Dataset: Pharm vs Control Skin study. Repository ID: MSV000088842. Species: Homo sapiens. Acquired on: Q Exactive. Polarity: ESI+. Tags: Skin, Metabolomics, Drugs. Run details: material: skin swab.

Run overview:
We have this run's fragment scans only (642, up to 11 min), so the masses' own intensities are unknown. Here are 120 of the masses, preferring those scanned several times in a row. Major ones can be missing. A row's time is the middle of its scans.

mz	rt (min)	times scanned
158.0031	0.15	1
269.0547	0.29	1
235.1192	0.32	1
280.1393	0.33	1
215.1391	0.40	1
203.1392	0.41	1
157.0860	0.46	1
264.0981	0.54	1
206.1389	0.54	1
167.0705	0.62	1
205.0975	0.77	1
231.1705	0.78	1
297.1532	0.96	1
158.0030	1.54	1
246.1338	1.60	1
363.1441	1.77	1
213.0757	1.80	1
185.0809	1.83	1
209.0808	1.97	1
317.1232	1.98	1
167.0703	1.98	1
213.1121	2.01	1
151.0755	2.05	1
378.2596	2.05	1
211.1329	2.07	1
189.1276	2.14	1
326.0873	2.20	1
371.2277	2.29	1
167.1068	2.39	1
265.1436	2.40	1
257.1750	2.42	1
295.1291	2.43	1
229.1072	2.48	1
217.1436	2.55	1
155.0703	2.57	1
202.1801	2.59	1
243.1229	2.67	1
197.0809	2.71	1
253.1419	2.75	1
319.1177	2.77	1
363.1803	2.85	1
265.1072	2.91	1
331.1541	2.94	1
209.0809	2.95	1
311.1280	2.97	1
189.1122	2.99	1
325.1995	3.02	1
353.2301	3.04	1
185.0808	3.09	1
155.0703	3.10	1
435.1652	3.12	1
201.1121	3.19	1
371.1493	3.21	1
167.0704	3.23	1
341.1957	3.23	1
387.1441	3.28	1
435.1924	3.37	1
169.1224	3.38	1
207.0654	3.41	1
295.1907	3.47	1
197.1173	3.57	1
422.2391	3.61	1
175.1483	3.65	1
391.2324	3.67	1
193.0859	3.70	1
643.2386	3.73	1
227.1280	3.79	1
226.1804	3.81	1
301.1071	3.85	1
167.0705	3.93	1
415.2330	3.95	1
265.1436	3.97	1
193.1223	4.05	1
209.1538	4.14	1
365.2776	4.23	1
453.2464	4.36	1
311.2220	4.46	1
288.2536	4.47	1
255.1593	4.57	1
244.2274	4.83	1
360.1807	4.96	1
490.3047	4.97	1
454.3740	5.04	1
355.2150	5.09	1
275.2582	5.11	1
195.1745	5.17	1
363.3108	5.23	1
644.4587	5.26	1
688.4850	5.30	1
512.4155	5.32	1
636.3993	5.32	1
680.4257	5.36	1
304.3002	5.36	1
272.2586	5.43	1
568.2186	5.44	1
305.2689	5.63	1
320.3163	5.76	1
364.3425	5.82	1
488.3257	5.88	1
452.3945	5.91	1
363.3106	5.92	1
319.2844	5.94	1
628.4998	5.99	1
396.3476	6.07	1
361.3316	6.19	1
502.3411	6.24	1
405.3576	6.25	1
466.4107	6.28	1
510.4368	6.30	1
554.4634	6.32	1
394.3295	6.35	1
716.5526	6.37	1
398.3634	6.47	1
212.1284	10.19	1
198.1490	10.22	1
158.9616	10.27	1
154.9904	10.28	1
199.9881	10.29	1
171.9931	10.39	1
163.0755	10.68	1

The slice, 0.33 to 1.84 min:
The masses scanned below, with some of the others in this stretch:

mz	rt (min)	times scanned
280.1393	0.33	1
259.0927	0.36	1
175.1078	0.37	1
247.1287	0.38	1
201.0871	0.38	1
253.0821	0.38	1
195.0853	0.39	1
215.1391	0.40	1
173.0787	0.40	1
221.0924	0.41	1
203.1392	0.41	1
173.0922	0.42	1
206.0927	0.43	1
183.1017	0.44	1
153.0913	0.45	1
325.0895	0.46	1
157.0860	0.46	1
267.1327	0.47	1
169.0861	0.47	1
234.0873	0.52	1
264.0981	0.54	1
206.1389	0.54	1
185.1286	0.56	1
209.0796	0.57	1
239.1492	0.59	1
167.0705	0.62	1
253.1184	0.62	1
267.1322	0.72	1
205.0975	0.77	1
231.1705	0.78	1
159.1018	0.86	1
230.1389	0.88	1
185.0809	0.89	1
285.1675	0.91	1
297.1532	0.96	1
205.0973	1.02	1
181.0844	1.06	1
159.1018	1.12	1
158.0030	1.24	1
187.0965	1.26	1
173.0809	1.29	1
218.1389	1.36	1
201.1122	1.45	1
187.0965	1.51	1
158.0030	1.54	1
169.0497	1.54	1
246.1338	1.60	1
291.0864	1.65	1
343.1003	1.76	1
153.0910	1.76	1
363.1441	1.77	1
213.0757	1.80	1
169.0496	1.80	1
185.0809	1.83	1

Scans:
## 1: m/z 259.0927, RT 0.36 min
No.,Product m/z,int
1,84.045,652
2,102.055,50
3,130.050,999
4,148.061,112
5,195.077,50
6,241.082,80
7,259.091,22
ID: Composition C10H15N2O6+; not identified further.
Peaks: 259.091 C10H15N2O6+ (precursor); 241.082 C10H13N2O5+ loss of H2O; 195.077 C9H11N2O3+ loss of CH2O2 + H2O; 148.061 C5H10NO4+ loss of C5H5NO2; 130.050 C5H8NO3+ loss of C5H7NO3; 102.055 C4H8NO2+ loss of C6H7NO4; 84.045 C4H6NO+ loss of C6H9NO5

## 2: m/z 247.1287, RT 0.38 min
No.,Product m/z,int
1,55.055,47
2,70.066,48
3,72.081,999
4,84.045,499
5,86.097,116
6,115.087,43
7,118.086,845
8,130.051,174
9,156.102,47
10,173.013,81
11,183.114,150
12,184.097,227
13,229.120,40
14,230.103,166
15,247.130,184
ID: Likely gamma-glutamylvaline, CC(C)C(NC(=O)CCC(N)C(=O)O)C(=O)O (C10H18N2O5, [M+H]+). Likely class: Carboxylic acids and derivatives.
Peaks: 247.130 C10H19N2O5+ (precursor); 230.103 C10H16NO5+ loss of NH3; 184.097 C9H14NO3+ loss of CH5NO2; 183.114 C9H15N2O2+ loss of CH2O2 + H2O; 156.102 C8H14NO2+ loss of C2H5NO3; 130.051 C5H8NO3+ (*C(=O)CCC(N)C(=O)O); 118.086 C5H12NO2+ (*NC(C(=O)O)C(C)C); 115.087 C5H11N2O+ loss of C5H8O4; 86.097 C5H12N+ loss of C5H7NO5; 84.045 C4H6NO+ loss of C6H13NO4; 72.081 C4H10N+ valine immonium; 70.066 C4H8N+ loss of C6H11NO5; 55.055 C4H7+ loss of C6H12N2O5
Ranked candidates for C10H18N2O5 [M+H]+: gamma-glutamylvaline, CC(C)C(NC(=O)CCC(N)C(=O)O)C(=O)O 70%; 2-amino-5-[[(1S)-1-carboxybutyl]amino]-5-oxopentanoic acid, CCCC(NC(=O)CCC(N)C(=O)O)C(=O)O 4%; other 26%

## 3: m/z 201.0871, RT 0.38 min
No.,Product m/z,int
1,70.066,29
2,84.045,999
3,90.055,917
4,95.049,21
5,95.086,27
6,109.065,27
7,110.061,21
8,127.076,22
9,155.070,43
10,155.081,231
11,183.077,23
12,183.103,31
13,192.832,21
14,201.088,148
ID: Composition C8H13N2O4+; not identified further.
Peaks: 201.088 C8H13N2O4+ (precursor); 155.081 C7H11N2O2+ loss of CH2O2; 90.055 C3H8NO2+ loss of C5H5NO2; 84.045 C4H6NO+ loss of C4H7NO3

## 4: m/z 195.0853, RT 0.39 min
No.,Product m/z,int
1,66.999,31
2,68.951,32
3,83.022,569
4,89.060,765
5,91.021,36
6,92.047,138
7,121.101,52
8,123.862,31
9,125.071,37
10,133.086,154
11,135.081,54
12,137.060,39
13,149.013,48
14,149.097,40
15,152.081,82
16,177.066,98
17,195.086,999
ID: Ion C6H12N4NaO2+, likely [M+Na]+ of C6H12N4O2; structure open.
Peaks: 195.086 C6H12N4NaO2+ (precursor); 152.081 C5H11N3NaO+ loss of HNCO; 125.071 C6H9N2O+ loss of H3N2NaO; 92.047 C4H7NNa+ loss of C2H5N3O2; 89.060 C4H9O2+ loss of C2H3N4Na
Ranked candidates for C6H12N4O2 [M+Na]+: NC(=O)NC1CCCN1C(N)=O (in silico) 16%; Crotonylidene diurea, CC1CC(NC(N)=O)NC(=O)N1 10%; other 74%

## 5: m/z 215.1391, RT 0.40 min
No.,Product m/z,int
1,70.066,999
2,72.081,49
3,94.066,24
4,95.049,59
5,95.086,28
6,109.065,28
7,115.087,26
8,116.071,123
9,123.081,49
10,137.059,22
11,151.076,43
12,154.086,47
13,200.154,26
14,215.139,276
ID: Ion C10H19N2O3+, likely [M+H]+ of C10H18N2O3; structure open.
Peaks: 215.139 C10H19N2O3+ (precursor); 154.086 C8H12NO2+ loss of C2H7NO; 151.076 C9H11O2+; 123.081 C8H11O+ loss of C2H8N2O2; 116.071 C5H10NO2+ loss of C5H9NO; 95.049 C6H7O+ loss of C4H12N2O2; 72.081 C4H10N+ loss of C6H9NO3; 70.066 C4H8N+ loss of C6H11NO3
Ranked candidates for C10H18N2O3 [M+H]+: H-Pro-Val-OH, CC(C)C(NC(=O)C1CCCN1)C(=O)O 11%; other 89%

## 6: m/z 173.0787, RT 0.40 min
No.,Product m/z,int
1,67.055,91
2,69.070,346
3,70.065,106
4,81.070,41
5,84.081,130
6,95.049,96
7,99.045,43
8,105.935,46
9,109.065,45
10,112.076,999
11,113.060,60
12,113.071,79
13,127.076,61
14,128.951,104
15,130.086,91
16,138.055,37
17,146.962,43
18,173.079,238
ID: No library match. No confident formula. Low-mass fragments fit 113.071 C5H9N2O+, 70.065 C4H8N+.

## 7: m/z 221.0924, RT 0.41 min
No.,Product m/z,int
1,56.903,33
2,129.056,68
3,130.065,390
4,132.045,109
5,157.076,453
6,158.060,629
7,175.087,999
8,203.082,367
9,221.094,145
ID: Tentatively Oxindolylalanine, NC(CC1C(=O)Nc2ccccc21)C(=O)O (C11H12N2O3, [M+H]+).
Peaks: 221.094 C11H13N2O3+ (precursor); 203.082 C11H11N2O2+ loss of H2O; 175.087 C10H11N2O+ loss of CH2O2; 158.060 C10H8NO+ loss of CH5NO2; 157.076 C10H9N2+ loss of CH2O2 + H2O; 132.045 C8H6NO+ loss of C3H7NO2; 130.065 C9H8N+ loss of C2H5NO3; 129.056 C6H9O3+ loss of C5H4N2
Ranked candidates for C11H12N2O3 [M+H]+: Oxindolylalanine, NC(CC1C(=O)Nc2ccccc21)C(=O)O 54%; O=C(O)C1CC2c3ccccc3NOC2N1 4%; 2-(3-amino-2-oxo-3,4-dihydro-1H-quinolin-4-yl)acetic acid, NC1C(=O)Nc2ccccc2C1CC(=O)O 4%; O=C(O)C1CC2(O)c3ccccc3NC2N1 3%; other 35%

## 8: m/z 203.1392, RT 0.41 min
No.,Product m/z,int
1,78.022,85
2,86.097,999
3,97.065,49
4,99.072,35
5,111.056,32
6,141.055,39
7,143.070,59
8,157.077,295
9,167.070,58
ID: Ion C9H19N2O3+, likely [M+H]+ of C9H18N2O3; structure open.
Peaks: 143.070 C7H11O3+ loss of C2H8N2; 97.065 C6H9O+ loss of C3H10N2O2; 86.097 C5H12N+ loss of C4H7NO3
Ranked candidates for C9H18N2O3 [M+H]+: Leu-ala, CC(C)CC(N)C(=O)NC(C)C(=O)O 28%; Ala-Ile, CCC(C)C(NC(=O)C(C)N)C(=O)O 3%; Ala-Leu, CC(C)CC(NC(=O)C(C)N)C(=O)O 3%; other 66%

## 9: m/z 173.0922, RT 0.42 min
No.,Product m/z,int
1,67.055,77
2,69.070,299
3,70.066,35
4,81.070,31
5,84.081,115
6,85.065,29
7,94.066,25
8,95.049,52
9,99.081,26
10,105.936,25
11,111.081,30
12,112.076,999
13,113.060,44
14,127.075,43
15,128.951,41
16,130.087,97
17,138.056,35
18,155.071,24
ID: Ion C7H13N2O3+, likely [M+H]+ of C7H12N2O3; structure open.
Peaks: 130.087 C6H12NO2+ loss of HNCO; 113.060 C6H9O2+ loss of CH4N2O; 112.076 C6H10NO+ loss of CH3NO2; 95.049 C6H7O+ loss of CH6N2O2; 84.081 C5H10N+ loss of C2H3NO3; 69.070 C5H9+ loss of C2H4N2O3; 67.055 C5H7+ loss of C2H6N2O3

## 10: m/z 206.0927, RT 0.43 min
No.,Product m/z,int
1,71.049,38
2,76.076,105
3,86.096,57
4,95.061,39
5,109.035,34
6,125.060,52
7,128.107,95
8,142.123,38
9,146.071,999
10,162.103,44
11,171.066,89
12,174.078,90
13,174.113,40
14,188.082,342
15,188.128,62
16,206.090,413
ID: Ion C10H12N3O2+, likely [M+H]+ of C10H11N3O2; structure open.
Peaks: 188.082 C10H10N3O+ loss of H2O; 162.103 C9H12N3+ loss of CO2; 146.071 C8H8N3+ loss of C2H4O2; 125.060 C7H9O2+ loss of C3H3N3

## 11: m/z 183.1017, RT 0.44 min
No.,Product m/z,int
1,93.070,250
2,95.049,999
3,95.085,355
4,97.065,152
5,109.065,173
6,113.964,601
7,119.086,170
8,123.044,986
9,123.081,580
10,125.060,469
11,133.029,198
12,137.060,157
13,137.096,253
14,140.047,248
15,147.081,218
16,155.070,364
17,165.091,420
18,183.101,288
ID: Ion C10H15O3+, likely [M+H]+ of C10H14O3; structure open.
Peaks: 183.101 C10H15O3+ (precursor); 165.091 C10H13O2+ loss of H2O; 155.070 C8H11O3+ loss of C2H4; 147.081 C10H11O+ loss of 2 H2O; 140.047 C7H8O3+•; 137.096 C9H13O+ loss of CH2O2; 137.060 C8H9O2+ loss of C2H6O; 125.060 C7H9O2+ loss of C3H6O; 123.081 C8H11O+ loss of C2H4O2; 123.044 C7H7O2+ loss of C3H8O; 119.086 C9H11+ loss of CH2O2 + H2O; 109.065 C7H9O+ loss of C3H6O2; 97.065 C6H9O+ loss of C4H6O2; 95.085 C7H11+ loss of C3H4O3; 95.049 C6H7O+ loss of C4H8O2; 93.070 C7H9+ loss of C3H6O3

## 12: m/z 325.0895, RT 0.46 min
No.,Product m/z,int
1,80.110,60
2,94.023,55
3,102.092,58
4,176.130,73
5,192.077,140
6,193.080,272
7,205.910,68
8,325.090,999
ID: Composition C13H18NaO8+; not identified further. This ion alone may not settle the call.

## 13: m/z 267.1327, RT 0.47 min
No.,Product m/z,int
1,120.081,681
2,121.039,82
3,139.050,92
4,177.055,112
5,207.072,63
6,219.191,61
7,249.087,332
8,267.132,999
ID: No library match. No confident formula. Low-mass fragments fit 121.039 C6H5N2O+, 120.081 C8H10N+. Commonly read as 120.081 (phenylalanine immonium), though other structures fit.

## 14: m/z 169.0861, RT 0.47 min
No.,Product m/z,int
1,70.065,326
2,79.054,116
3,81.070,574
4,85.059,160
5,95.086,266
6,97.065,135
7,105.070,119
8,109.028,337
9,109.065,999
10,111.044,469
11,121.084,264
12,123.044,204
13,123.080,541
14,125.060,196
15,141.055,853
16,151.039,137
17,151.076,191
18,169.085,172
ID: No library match. No confident formula. Neutral losses: C2H4 to 141.055, CH2O2 to 123.080, C2H4O2 to 109.065, C2H2O3 to 95.086. Low-mass fragments fit 151.076 C9H11O2+, 141.055 C7H9O3+, 125.060 C7H9O2+, 123.080 C8H11O+, 123.044 C7H7O2+, 111.044 C6H7O2+, 109.065 C7H9O+, 109.028 C6H5O2+, 105.070 C8H9+, 97.065 C6H9O+, 95.086 C7H11+, 81.070 C6H9+, 79.054 C6H7+.

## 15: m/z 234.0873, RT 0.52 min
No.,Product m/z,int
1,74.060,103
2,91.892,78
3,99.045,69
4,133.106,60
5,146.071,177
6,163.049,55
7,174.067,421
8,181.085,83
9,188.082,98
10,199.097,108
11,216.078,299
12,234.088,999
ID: Ion C11H12N3O3+, likely [M+H]+ of C11H11N3O3; structure open.
Peaks: 234.088 C11H12N3O3+ (precursor); 216.078 C11H10N3O2+ loss of H2O; 188.082 C10H10N3O+ loss of CH2O2; 181.085 C8H11N3O2+•; 174.067 C9H8N3O+ loss of C2H4O2; 146.071 C8H8N3+ loss of C3H4O3; 99.045 C5H7O2+ loss of C6H5N3O; 74.060 C3H8NO+ loss of C8H4N2O2

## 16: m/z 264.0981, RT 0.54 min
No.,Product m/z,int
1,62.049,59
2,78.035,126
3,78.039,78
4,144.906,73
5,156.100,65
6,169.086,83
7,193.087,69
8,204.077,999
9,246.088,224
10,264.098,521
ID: Ion C12H14N3O4+, likely [M+H]+ of C12H13N3O4; structure open.
Peaks: 264.098 C12H14N3O4+ (precursor); 246.088 C12H12N3O3+ loss of H2O; 204.077 C10H10N3O2+ loss of C2H4O2; 193.087 C11H13O3+ loss of CHN3O; 169.086 C9H13O3+ loss of C3HN3O; 78.035 C5H4N+ loss of C7H10N2O4

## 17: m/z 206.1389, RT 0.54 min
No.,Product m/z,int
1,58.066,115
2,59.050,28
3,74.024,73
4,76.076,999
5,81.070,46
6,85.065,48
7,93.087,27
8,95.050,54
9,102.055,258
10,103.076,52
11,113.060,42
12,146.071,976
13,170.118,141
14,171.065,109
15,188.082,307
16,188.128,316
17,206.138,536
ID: Tentatively Dexpanthenol, CC(C)(CO)C(O)C(=O)NCCCO or a related isomer (C9H19NO4, [M+H]+).
Peaks: 206.138 C9H20NO4+ (precursor); 188.128 C9H18NO3+ loss of H2O; 170.118 C9H16NO2+ loss of 2 H2O; 113.060 C6H9O2+; 103.076 C5H11O2+ loss of C4H9NO2; 102.055 C4H8NO2+ loss of C5H12O2; 95.050 C6H7O+; 85.065 C5H9O+ loss of C4H11NO3; 81.070 C6H9+; 76.076 C3H10NO+ loss of C6H10O3; 74.024 C2H4NO2+ loss of C7H16O2; 58.066 C3H8N+ loss of C6H12O4
Ranked candidates for C9H19NO4 [M+H]+: Dexpanthenol, CC(C)(CO)C(O)C(=O)NCCCO 17%; other 83%

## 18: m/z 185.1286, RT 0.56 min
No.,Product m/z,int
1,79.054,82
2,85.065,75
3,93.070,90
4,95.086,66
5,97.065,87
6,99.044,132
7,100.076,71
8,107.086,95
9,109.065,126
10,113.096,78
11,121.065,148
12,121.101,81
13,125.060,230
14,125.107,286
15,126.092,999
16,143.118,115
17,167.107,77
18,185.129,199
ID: Ion C9H17N2O2+, likely [M+H]+ of C9H16N2O2; structure open.
Peaks: 185.129 C9H17N2O2+ (precursor); 143.118 C7H15N2O+ loss of C2H2O; 126.092 C7H12NO+ loss of C2H5NO; 125.107 C7H13N2+ loss of C2H4O2; 125.060 C7H9O2+ loss of C2H8N2; 121.065 C8H9O+; 113.096 C7H13O+ loss of C2H4N2O; 109.065 C7H9O+ loss of C2H8N2O; 107.086 C8H11+ loss of CH6N2O2; 100.076 C5H10NO+ loss of C4H7NO; 99.044 C5H7O2+ loss of C4H10N2; 97.065 C6H9O+ loss of C3H8N2O; 95.086 C7H11+ loss of C2H6N2O2; 93.070 C7H9+ loss of C2H8N2O2; 85.065 C5H9O+ loss of C4H8N2O; 79.054 C6H7+ loss of C3H10N2O2
Ranked candidates for C9H16N2O2 [M+H]+: N-[3-(2-oxopyrrolidin-1-yl)propyl]acetamide, CC(=O)NCCCN1CCCC1=O 41%; other 59%

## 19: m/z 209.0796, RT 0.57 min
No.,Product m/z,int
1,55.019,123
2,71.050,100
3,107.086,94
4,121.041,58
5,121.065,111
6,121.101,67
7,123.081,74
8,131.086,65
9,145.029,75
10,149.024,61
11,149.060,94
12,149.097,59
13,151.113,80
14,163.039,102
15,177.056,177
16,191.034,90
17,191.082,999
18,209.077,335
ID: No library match. No confident formula. Low-mass fragments fit 131.086 C10H11+, 121.101 C9H13+, 121.065 C8H9O+.

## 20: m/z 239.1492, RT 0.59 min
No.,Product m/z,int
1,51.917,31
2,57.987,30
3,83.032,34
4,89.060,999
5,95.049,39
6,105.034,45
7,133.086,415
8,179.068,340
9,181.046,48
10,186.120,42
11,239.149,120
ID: Tentatively pentaethylene glycol, OCCOCCOCCOCCOCCO (C10H22O6, [M+H]+).
Peaks: 239.149 C10H23O6+ (precursor); 133.086 C6H13O3+ loss of C4H10O3; 105.034 C7H5O+; 89.060 C4H9O2+ loss of C6H14O4
Ranked candidates for C10H22O6 [M+H]+: pentaethylene glycol, OCCOCCOCCOCCOCCO 57%; other 43%

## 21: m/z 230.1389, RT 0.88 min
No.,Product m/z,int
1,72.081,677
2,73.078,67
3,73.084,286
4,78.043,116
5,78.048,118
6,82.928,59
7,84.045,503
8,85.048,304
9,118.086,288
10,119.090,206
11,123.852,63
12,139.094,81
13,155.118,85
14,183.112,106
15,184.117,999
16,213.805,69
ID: Ion formula probably C11H20NO4+. Much of the strong signal is not assigned to this ion.

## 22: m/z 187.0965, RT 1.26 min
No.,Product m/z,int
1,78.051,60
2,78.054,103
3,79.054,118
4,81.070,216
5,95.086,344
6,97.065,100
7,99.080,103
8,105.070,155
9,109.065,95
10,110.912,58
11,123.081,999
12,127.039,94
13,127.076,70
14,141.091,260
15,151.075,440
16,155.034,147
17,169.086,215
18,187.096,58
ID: Ion C9H15O4+, likely [M+H]+ of C9H14O4; structure open.
Peaks: 187.096 C9H15O4+ (precursor); 169.086 C9H13O3+ loss of H2O; 151.075 C9H11O2+ loss of 2 H2O; 141.091 C8H13O2+ loss of CH2O2; 127.076 C7H11O2+ loss of C2H4O2; 127.039 C6H7O3+ loss of C3H8O; 123.081 C8H11O+ loss of CH2O2 + H2O; 109.065 C7H9O+ loss of C2H6O3; 105.070 C8H9+; 99.080 C6H11O+ loss of C3H4O3; 97.065 C6H9O+ loss of C3H6O3; 95.086 C7H11+ loss of C2H4O4; 81.070 C6H9+ loss of C3H6O4; 79.054 C6H7+ loss of C3H8O4

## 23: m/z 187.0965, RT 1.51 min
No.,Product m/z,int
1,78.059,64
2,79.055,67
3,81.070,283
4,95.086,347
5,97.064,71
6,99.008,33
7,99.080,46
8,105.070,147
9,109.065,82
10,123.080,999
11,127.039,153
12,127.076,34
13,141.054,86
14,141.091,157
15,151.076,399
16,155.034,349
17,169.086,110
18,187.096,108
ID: Ion C9H15O4+, likely [M+H]+ of C9H14O4; structure open.
Peaks: 187.096 C9H15O4+ (precursor); 169.086 C9H13O3+ loss of H2O; 151.076 C9H11O2+ loss of 2 H2O; 141.091 C8H13O2+ loss of CH2O2; 141.054 C7H9O3+ loss of C2H6O; 127.039 C6H7O3+ loss of C3H8O; 123.080 C8H11O+ loss of CH2O2 + H2O; 109.065 C7H9O+ loss of C2H6O3; 105.070 C8H9+; 99.080 C6H11O+ loss of C3H4O3; 97.064 C6H9O+ loss of C3H6O3; 95.086 C7H11+ loss of C2H4O4; 81.070 C6H9+ loss of C3H6O4; 79.055 C6H7+ loss of C3H8O4

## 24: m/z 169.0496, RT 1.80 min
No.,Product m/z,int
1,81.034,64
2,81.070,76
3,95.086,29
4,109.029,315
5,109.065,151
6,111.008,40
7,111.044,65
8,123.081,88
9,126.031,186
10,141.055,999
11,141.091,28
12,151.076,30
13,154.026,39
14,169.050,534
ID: Ion C8H9O4+, likely [M+H]+ of C8H8O4; structure open.
Peaks: 169.050 C8H9O4+ (precursor); 141.055 C7H9O3+ loss of CO; 126.031 C6H6O3+•; 111.044 C6H7O2+ loss of C2H2O2; 111.008 C5H3O3+ loss of C3H6O; 109.029 C6H5O2+ loss of C2H4O2; 81.070 C6H9+ loss of C2O4; 81.034 C5H5O+ loss of C3H4O3

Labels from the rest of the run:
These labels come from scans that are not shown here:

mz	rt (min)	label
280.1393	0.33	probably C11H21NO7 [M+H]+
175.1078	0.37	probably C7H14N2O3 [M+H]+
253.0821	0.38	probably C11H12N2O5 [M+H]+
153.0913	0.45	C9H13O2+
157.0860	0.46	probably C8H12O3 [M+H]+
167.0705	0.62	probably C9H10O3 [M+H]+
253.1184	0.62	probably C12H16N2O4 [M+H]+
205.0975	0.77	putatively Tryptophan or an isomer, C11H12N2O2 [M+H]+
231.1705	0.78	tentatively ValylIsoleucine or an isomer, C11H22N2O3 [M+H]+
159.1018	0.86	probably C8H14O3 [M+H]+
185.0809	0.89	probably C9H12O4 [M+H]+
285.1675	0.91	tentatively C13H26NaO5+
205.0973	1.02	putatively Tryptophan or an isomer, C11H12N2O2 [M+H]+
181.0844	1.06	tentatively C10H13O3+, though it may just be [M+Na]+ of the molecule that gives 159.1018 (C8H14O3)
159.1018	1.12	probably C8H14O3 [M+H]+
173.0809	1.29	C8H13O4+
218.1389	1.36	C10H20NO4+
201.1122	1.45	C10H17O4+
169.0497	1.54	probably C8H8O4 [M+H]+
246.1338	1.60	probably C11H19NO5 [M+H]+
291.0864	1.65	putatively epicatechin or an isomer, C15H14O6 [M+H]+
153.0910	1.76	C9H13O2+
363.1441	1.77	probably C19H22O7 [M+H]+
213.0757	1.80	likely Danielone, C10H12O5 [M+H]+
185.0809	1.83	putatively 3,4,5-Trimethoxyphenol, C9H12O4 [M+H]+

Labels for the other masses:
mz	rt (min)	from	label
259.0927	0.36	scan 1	C10H15N2O6+
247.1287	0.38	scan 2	likely gamma-glutamylvaline, C10H18N2O5 [M+H]+
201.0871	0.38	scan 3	C8H13N2O4+
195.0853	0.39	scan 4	probably C6H12N4O2 [M+Na]+
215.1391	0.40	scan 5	probably C10H18N2O3 [M+H]+
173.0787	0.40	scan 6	no label
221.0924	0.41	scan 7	tentatively Oxindolylalanine, C11H12N2O3 [M+H]+
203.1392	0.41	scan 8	probably C9H18N2O3 [M+H]+
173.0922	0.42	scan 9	probably C7H12N2O3 [M+H]+
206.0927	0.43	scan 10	probably C10H11N3O2 [M+H]+
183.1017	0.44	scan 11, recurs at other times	probably C10H14O3 [M+H]+ (perhaps background, or a peak's tail)
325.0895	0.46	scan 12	probably C13H18NaO8+
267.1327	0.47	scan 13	no label
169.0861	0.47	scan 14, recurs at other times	no label (perhaps background, or a peak's tail)
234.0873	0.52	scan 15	probably C11H11N3O3 [M+H]+
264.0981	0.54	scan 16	probably C12H13N3O4 [M+H]+
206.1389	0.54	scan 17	tentatively Dexpanthenol or an isomer, C9H19NO4 [M+H]+
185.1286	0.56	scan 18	probably C9H16N2O2 [M+H]+
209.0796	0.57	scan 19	no label
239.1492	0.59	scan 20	tentatively pentaethylene glycol, C10H22O6 [M+H]+, usually a lab contaminant
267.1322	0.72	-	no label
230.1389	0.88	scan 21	tentatively C11H20NO4+ (the spectrum may be mixed)
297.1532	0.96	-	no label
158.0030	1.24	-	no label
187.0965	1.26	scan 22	probably C9H14O4 [M+H]+
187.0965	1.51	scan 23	probably C9H14O4 [M+H]+
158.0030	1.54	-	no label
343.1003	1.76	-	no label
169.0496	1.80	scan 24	probably C8H8O4 [M+H]+